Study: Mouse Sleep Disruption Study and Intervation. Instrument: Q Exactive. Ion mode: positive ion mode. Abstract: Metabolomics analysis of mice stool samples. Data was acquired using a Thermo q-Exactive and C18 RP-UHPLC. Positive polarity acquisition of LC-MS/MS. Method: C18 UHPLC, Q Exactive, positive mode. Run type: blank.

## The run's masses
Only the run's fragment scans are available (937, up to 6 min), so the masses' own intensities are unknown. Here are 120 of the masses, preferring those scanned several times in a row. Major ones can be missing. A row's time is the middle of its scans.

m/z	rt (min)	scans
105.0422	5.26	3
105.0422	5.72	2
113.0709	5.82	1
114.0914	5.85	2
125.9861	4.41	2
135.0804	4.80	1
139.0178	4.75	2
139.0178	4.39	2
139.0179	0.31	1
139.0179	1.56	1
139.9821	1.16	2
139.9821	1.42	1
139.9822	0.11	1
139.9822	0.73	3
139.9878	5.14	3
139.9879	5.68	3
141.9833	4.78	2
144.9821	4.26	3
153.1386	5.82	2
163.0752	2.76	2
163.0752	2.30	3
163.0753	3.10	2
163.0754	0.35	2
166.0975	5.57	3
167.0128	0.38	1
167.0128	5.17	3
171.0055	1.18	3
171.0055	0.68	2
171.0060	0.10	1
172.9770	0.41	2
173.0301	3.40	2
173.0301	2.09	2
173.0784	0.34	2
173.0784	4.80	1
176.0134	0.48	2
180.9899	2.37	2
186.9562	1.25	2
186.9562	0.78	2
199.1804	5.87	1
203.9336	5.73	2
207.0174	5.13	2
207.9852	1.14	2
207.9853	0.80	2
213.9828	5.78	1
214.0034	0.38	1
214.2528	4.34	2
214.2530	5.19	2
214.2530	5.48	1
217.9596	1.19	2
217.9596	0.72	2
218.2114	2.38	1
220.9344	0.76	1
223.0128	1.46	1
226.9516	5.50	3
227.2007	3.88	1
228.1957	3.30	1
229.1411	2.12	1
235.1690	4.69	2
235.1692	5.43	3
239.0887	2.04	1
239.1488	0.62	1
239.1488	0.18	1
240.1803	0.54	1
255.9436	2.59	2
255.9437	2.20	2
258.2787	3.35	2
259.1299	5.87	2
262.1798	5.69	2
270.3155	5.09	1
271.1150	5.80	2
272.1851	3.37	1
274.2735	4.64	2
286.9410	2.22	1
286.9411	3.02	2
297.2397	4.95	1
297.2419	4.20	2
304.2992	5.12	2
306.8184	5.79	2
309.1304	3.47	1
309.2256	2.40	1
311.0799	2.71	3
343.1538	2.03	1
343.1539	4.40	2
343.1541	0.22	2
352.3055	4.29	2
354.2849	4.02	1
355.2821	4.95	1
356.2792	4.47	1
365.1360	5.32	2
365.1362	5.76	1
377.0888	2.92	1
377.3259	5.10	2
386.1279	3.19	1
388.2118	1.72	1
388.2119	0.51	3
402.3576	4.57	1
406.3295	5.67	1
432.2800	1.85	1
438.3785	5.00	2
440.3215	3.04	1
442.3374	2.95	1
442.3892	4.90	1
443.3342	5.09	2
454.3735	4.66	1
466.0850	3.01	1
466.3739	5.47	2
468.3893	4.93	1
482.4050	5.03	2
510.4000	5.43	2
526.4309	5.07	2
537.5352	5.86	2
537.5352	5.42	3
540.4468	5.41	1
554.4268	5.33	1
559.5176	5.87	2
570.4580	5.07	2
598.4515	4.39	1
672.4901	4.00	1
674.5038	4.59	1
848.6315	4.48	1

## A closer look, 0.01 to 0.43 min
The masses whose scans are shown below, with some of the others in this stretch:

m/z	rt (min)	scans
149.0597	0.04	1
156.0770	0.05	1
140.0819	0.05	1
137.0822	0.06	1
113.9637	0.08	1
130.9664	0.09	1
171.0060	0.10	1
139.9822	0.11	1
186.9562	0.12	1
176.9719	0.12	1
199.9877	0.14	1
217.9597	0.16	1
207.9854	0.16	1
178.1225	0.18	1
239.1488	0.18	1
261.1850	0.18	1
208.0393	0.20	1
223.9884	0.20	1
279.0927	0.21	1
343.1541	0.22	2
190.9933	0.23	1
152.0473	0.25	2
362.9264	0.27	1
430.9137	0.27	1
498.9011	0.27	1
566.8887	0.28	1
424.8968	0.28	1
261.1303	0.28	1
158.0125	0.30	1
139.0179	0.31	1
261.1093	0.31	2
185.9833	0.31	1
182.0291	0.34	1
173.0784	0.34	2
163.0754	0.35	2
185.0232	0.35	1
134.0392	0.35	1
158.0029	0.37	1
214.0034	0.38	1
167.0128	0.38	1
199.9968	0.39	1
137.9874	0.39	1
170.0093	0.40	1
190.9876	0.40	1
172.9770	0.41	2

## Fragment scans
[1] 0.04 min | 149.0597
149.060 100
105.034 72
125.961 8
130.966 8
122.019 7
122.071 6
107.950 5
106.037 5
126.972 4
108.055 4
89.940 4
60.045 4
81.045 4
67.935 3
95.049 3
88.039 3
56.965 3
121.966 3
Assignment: Ion C9H9O2+, likely [M+H]+ of C9H8O2; structure open.
Chance of each structure for C9H8O2 [M+H]+:
Cinnamic acid, O=C(O)C=Cc1ccccc1, p=0.34
Vinyl benzoate, C=COC(=O)c1ccccc1, p=0.13
none of these, p=0.53
Peak formulas, by exact mass:
95.049: C6H7O+ (C3H2O lost)
105.034: C7H5O+ (C2H4O lost)
149.060: precursor

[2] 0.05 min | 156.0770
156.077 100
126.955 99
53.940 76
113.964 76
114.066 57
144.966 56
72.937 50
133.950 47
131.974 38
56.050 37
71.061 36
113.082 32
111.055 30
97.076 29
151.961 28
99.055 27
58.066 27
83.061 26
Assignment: Ion C6H10N3O2+, likely [M+H]+ of C6H9N3O2; structure open.

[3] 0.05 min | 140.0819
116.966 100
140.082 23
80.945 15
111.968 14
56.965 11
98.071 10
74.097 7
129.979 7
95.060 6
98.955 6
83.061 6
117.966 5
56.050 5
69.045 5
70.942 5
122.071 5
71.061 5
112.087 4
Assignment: Ion C6H10N3O+, likely [M+H]+ of C6H9N3O; structure open. Much of the strong signal is not assigned to this ion.

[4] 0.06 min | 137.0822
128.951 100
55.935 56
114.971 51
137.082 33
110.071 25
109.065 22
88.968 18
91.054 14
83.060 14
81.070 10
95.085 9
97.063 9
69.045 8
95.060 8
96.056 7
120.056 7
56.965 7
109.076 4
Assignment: Ion C6H9N4+, likely [M+H]+ of C6H8N4; structure open. Much of the strong signal is not assigned to this ion.

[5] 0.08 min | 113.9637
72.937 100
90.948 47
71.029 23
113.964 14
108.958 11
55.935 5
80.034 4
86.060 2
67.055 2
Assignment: Probably not a sample metabolite as such: iron adduct ion, FeC2H4NO+.

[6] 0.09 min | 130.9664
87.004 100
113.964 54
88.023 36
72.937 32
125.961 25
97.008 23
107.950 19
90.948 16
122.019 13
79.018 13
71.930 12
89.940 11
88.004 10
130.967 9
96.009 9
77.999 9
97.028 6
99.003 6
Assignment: Probably not a sample metabolite as such: iron adduct ion, FeC2H5NO2+.

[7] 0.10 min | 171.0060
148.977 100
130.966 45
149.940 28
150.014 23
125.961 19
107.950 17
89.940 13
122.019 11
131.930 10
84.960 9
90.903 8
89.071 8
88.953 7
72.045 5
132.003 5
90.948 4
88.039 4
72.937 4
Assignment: Reads as inorganic or metal-containing ion.

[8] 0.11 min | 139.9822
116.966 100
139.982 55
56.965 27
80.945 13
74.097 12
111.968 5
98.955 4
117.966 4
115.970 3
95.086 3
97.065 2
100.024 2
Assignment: Reads as inorganic or metal-containing ion.

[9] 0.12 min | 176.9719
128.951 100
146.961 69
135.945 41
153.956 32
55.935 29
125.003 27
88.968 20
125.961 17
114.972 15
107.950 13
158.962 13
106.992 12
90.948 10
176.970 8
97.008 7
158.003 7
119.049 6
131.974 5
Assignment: Reads as inorganic or metal-containing ion.

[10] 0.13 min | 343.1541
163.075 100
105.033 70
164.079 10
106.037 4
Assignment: [M+H]+ of C20H22O5; probably Di(propylene glycol) dibenzoate, CC(COCC(C)OC(=O)c1ccccc1)OC(=O)c1ccccc1 or a near isomer. Class: Benzene and substituted derivatives.
Chance of each structure for C20H22O5 [M+H]+:
Di(propylene glycol) dibenzoate, CC(COCC(C)OC(=O)c1ccccc1)OC(=O)c1ccccc1, p=0.31
2-(2-benzoyloxypropoxy)propyl benzoate, CC(COC(=O)c1ccccc1)OCC(C)OC(=O)c1ccccc1, p=0.11
3-(3-benzoyloxypropoxy)propyl benzoate, O=C(OCCCOCCCOC(=O)c1ccccc1)c1ccccc1, p=0.10
2-(1-benzoyloxypropan-2-yloxy)propyl benzoate, CC(COC(=O)c1ccccc1)OC(C)COC(=O)c1ccccc1, p=0.09
none of these, p=0.39
Peak formulas, by exact mass:
105.033: C7H5O+
163.075: C10H11O2+

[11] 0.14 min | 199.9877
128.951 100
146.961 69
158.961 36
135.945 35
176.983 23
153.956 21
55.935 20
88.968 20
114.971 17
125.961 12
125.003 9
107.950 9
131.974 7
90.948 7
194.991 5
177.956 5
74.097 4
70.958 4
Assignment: Reads as inorganic or metal-containing ion.

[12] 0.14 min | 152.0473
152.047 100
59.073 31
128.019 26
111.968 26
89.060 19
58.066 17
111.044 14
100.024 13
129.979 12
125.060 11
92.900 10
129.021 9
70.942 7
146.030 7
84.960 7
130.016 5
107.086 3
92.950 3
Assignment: No confident match or formula.

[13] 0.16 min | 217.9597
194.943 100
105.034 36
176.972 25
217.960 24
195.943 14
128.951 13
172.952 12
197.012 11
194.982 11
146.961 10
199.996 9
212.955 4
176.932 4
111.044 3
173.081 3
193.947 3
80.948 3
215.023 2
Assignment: Reads as inorganic or metal-containing ion.

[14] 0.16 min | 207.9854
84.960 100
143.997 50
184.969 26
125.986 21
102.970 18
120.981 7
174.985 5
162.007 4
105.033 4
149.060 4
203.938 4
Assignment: Reads as inorganic or metal-containing ion.

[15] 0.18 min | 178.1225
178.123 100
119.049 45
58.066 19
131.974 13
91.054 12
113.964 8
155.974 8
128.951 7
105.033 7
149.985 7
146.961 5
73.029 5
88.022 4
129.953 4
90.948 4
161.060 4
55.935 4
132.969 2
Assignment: Ion formula C11H16NO+; adduct and structure open.
Peak formulas, by exact mass:
58.066: C3H8N+
91.054: C7H7+ (C4H9NO lost)
105.033: C7H5O+ (C4H11N lost)
119.049: C8H7O+ (C3H9N lost)
178.123: precursor

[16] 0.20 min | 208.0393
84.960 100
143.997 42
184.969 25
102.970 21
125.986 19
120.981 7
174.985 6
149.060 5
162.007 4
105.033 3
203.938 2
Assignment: Probably not a sample metabolite as such: calcium adduct ion, CaC7H10N3O2+.

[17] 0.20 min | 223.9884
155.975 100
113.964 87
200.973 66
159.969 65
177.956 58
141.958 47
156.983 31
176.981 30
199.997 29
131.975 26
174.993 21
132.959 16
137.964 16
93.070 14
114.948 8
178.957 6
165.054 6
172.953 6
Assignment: Reads as inorganic or metal-containing ion.

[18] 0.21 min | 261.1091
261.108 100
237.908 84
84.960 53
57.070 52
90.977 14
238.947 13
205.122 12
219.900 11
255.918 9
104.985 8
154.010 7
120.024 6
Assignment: Reads as inorganic or metal-containing ion.

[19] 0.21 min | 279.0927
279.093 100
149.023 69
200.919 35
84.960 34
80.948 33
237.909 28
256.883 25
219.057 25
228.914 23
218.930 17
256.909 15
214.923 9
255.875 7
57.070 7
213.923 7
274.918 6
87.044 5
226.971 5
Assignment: Unassigned.

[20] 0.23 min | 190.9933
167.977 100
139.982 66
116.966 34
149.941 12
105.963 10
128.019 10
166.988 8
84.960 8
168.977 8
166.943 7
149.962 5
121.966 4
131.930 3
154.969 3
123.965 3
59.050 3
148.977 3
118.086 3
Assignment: Reads as inorganic or metal-containing ion.

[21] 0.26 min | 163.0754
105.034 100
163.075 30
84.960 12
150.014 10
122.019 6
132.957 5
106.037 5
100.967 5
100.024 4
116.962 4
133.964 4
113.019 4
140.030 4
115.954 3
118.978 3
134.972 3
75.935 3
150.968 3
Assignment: Ion formula C10H11O2+; adduct and structure open. Possibly formed in the source.
Peak formulas, by exact mass:
105.034: C7H5O+ (C3H6O lost)
163.075: precursor

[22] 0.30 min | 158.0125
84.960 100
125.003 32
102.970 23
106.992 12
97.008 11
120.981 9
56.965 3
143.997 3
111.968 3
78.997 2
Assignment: Probably not a sample metabolite as such: calcium adduct ion, CaC4H8NO3+.

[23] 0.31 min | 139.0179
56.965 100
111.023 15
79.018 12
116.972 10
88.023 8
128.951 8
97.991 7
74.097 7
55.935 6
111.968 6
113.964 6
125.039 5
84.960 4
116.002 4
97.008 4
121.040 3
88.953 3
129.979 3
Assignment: Mass differences fit CO to 111.023.

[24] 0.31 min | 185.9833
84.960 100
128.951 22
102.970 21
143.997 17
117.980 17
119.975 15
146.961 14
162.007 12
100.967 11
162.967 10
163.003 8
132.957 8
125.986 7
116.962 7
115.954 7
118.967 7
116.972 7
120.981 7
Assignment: Reads as inorganic or metal-containing ion.

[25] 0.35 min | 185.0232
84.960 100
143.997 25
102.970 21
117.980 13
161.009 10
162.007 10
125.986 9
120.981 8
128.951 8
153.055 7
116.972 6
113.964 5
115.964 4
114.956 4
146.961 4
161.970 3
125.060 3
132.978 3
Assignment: Reads as inorganic or metal-containing ion.

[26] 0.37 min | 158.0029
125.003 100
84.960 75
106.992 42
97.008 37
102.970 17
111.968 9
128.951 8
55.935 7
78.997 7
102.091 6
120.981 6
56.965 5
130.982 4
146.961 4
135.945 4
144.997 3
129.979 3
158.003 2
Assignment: Probably not a sample metabolite as such: calcium adduct ion, CaC6H4N3+.

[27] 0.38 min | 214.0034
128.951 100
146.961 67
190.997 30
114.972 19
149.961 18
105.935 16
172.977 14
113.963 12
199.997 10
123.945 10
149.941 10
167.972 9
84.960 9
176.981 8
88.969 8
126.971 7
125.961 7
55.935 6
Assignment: Reads as inorganic or metal-containing ion.

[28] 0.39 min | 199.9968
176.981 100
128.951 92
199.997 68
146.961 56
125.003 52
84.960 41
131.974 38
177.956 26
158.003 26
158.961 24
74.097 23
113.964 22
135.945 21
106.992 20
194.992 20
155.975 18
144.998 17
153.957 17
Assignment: Reads as inorganic or metal-containing ion.

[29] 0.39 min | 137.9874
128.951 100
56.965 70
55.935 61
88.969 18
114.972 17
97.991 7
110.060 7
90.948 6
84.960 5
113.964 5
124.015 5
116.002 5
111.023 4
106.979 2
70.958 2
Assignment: Reads as inorganic or metal-containing ion.

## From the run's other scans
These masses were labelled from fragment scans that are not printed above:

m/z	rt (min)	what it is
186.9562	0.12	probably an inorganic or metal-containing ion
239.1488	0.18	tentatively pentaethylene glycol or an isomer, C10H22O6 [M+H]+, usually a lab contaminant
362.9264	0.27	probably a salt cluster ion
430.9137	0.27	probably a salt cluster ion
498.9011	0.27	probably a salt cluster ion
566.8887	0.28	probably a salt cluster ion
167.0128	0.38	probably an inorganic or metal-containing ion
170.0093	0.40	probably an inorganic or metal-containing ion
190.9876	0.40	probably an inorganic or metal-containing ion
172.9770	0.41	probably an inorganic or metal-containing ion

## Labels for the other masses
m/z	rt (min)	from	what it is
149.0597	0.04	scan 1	probably C9H8O2 [M+H]+
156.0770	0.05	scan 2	probably C6H9N3O2 [M+H]+
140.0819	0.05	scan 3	probably C6H9N3O [M+H]+ (the spectrum may be mixed)
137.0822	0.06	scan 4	probably C6H8N4 [M+H]+ (the spectrum may be mixed)
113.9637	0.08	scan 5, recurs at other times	probably an iron adduct ion (perhaps background, or a peak's tail)
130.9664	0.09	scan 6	probably an iron adduct ion
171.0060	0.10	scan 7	probably an inorganic or metal-containing ion
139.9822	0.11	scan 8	probably an inorganic or metal-containing ion
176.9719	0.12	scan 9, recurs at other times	probably an inorganic or metal-containing ion (perhaps background, or a peak's tail)
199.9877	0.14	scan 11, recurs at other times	probably an inorganic or metal-containing ion (perhaps background, or a peak's tail)
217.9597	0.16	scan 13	probably an inorganic or metal-containing ion
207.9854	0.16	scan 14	probably an inorganic or metal-containing ion
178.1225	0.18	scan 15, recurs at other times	C11H16NO+ (perhaps background, or a peak's tail)
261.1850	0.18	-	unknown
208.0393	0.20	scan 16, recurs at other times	probably a calcium adduct ion (perhaps background, or a peak's tail)
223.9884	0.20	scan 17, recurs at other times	probably an inorganic or metal-containing ion (perhaps background, or a peak's tail)
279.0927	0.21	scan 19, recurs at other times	unknown (perhaps background, or a peak's tail)
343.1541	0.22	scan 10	likely Di(propylene glycol) dibenzoate or an isomer, C20H22O5 [M+H]+, usually a lab contaminant
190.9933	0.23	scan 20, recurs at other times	probably an inorganic or metal-containing ion (perhaps background, or a peak's tail)
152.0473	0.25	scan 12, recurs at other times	unknown (perhaps background, or a peak's tail)
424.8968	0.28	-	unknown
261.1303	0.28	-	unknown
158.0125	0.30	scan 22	probably a calcium adduct ion
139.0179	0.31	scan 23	unknown
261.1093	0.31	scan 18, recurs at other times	probably an inorganic or metal-containing ion (perhaps background, or a peak's tail)
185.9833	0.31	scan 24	probably an inorganic or metal-containing ion
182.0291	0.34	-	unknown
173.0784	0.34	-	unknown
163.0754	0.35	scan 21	C10H11O2+
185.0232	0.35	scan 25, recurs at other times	probably an inorganic or metal-containing ion (perhaps background, or a peak's tail)
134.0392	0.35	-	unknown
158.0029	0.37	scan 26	probably a calcium adduct ion
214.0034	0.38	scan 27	probably an inorganic or metal-containing ion
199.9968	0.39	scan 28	probably an inorganic or metal-containing ion
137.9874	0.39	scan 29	probably an inorganic or metal-containing ion